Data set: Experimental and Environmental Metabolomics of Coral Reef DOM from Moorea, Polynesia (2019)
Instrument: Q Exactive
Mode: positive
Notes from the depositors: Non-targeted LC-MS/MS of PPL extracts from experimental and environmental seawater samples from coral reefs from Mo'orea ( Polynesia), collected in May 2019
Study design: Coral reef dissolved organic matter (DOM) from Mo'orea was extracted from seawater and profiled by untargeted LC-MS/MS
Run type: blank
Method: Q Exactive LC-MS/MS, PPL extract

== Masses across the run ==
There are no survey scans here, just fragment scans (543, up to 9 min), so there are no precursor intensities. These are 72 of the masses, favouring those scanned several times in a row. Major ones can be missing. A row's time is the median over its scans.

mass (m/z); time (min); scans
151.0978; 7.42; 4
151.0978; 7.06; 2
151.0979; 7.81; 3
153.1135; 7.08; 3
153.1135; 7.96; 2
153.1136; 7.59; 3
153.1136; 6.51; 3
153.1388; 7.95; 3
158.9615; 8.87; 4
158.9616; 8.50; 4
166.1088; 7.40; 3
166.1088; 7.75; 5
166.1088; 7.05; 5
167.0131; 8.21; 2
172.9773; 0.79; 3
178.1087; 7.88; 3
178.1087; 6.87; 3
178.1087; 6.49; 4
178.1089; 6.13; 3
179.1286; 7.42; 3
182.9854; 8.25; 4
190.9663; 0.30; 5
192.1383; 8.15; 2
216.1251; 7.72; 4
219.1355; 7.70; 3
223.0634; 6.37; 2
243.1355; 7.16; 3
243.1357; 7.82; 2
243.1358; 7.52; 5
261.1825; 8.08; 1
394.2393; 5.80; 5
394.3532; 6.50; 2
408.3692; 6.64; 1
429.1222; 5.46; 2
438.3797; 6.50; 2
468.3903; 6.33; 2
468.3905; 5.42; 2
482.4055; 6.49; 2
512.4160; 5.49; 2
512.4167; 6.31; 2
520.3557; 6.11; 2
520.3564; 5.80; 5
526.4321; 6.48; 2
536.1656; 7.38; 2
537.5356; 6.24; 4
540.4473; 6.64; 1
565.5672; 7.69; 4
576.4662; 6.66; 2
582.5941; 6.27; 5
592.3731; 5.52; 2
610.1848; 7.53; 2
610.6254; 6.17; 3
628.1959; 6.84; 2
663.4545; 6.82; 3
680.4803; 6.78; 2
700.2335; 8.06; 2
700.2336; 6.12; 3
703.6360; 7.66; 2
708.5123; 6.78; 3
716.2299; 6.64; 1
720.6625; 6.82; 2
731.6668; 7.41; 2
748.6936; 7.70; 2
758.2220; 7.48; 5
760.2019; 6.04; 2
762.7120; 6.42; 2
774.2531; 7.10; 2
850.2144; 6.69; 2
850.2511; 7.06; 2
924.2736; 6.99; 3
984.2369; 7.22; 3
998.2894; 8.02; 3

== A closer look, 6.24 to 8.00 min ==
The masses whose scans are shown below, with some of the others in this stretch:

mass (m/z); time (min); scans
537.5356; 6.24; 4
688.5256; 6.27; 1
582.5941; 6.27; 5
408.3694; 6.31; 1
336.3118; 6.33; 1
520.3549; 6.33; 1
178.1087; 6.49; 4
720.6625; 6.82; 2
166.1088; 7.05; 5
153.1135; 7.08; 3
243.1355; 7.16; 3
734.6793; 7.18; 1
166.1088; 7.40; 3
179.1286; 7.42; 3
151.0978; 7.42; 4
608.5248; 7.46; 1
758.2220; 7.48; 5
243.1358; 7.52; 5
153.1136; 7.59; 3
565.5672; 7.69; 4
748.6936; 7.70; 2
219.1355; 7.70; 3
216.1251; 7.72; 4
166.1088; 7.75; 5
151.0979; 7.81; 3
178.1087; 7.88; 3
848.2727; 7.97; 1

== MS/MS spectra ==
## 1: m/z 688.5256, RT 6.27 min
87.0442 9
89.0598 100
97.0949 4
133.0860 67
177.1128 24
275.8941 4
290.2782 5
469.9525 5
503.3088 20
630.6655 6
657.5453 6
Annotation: C34H74NO12+; most likely C34H70O12 as [M+NH4]+. No structure assigned. Estimated probability 0.87. Class: Organooxygen compounds.
Assigned peaks:
- m/z 503.3088 C22H47O12+
- m/z 177.1128 C8H17O4+
- m/z 133.0860 C6H13O3+
- m/z 89.0598 C4H9O2+
- m/z 87.0442 C4H7O2+
Candidates for C34H70O12 [M+NH4]+, with the chance of each:
- CCCCCCCCCCCCOCCOCCOCCOCCOCCOCCOCCOCCOCCOCCOCCO: 0.36
- CCCCCCCCCCC(C)OCCOCCOCCOCCOCCOCCOCCOCCOCCOCCOCCO (in silico): 0.04
- other: 0.60

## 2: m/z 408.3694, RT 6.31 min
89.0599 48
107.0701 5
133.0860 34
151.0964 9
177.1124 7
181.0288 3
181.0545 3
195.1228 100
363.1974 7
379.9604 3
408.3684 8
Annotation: C22H50NO5+; most likely C22H46O5 as [M+NH4]+. No structure assigned. Estimated probability 0.84. Class: Organooxygen compounds.
Assigned peaks:
- m/z 408.3684 C22H50NO5+ precursor
- m/z 195.1228 C8H19O5+
- m/z 151.0964 C6H15O4+
- m/z 107.0701 C4H11O3+
Candidates for C22H46O5 [M+NH4]+, with the chance of each:
- 2-[2-[2-(2-tetradecoxyethoxy)ethoxy]ethoxy]ethanol, CCCCCCCCCCCCCCOCCOCCOCCOCCO: 0.30
- CCCCCCCCCCCCC(C)OCCOCCOCCOCCO (in silico): 0.03
- other: 0.67

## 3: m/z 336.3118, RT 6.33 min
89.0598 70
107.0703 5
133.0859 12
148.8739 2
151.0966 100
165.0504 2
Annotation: [M+NH4]+ of C18H38O4; probably Triethylene Glycol Monododecyl Ether, CCCCCCCCCCCCOCCOCCOCCO or a near isomer. Estimated probability 0.77. Class: Organooxygen compounds.
Assigned peaks:
- m/z 151.0966 C6H15O4+
- m/z 107.0703 C4H11O3+

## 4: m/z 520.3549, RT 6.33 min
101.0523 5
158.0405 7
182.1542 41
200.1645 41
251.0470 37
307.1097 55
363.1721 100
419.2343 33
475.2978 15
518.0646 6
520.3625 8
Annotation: Ion formula probably C30H51NO4P+. This scan alone may not settle the call. Estimated probability 0.82.
Assigned peaks:
- m/z 475.2978 C28H44O4P+ (C2H7N lost)
- m/z 419.2343 C24H36O4P+
- m/z 363.1721 C20H28O4P+
- m/z 307.1097 C16H20O4P+
- m/z 251.0470 C12H12O4P+
- m/z 182.1542 C11H20NO+

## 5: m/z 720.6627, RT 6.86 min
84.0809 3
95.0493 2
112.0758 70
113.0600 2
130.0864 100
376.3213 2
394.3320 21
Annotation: Formula candidates: C44H86N3O4+, score 0.32. Fragments with one fitting formula: 130.0864 C6H12NO2+, 112.0758 C6H10NO+.

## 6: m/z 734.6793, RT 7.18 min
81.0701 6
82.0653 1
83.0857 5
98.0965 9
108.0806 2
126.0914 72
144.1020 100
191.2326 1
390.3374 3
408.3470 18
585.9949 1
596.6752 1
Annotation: Formula candidates: C45H88N3O4+, score 0.09. Fragments with one fitting formula: 144.1020 C7H14NO2+, 126.0914 C7H12NO+, 98.0965 C6H12N+, 83.0857 C6H11+, 81.0701 C6H9+.

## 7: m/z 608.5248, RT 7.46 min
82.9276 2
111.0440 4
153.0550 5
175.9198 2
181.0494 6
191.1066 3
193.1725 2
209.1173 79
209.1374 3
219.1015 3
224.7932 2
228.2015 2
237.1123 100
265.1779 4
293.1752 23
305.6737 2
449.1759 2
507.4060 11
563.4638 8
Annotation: Ion formula probably C37H70NO5+. Estimated probability 0.59.
Assigned peaks:
- m/z 507.4060 C31H55O5+
- m/z 293.1752 C17H25O4+
- m/z 237.1123 C13H17O4+
- m/z 209.1173 C12H17O3+
- m/z 181.0494 C9H9O4+
- m/z 153.0550 C8H9O3+
- m/z 111.0440 C6H7O2+

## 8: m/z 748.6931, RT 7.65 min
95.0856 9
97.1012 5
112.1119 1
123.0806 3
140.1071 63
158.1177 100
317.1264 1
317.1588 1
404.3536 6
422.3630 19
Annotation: Formula candidates: C46H90N3O4+, score 0.25. Fragments with one fitting formula: 158.1177 C8H16NO2+, 140.1071 C8H14NO+, 97.1012 C7H13+, 95.0856 C7H11+.

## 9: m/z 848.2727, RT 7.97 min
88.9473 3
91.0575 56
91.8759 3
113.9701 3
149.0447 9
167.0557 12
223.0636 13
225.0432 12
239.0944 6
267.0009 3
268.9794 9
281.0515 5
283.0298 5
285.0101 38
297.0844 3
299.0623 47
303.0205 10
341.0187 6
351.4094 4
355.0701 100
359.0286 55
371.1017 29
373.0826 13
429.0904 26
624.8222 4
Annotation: Reads as siloxane background ion. Estimated probability 0.95.

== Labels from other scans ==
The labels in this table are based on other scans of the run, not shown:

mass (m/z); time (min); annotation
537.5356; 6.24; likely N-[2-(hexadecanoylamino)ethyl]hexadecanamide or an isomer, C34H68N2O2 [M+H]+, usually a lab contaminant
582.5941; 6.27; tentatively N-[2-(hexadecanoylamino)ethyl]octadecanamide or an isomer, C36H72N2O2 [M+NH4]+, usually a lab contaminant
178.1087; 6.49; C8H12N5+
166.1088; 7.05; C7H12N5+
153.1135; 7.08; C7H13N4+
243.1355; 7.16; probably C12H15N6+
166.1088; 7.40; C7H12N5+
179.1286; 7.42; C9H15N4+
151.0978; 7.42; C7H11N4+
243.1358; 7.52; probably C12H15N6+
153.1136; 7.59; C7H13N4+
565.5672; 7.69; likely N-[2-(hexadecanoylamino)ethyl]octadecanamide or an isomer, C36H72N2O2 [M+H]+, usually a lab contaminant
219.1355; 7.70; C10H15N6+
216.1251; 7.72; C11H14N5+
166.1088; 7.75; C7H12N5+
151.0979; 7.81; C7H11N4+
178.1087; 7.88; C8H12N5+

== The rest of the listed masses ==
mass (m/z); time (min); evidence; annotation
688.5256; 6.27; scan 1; probably C34H70O12 [M+NH4]+
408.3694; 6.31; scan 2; probably C22H46O5 [M+NH4]+
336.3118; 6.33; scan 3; likely Triethylene Glycol Monododecyl Ether or an isomer, C18H38O4 [M+NH4]+, usually a lab contaminant
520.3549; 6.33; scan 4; tentatively C30H51NO4P+
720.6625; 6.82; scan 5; unlabelled
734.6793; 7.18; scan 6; unlabelled
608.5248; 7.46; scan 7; tentatively C37H70NO5+
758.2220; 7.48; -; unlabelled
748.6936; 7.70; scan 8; unlabelled
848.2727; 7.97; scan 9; probably a siloxane background ion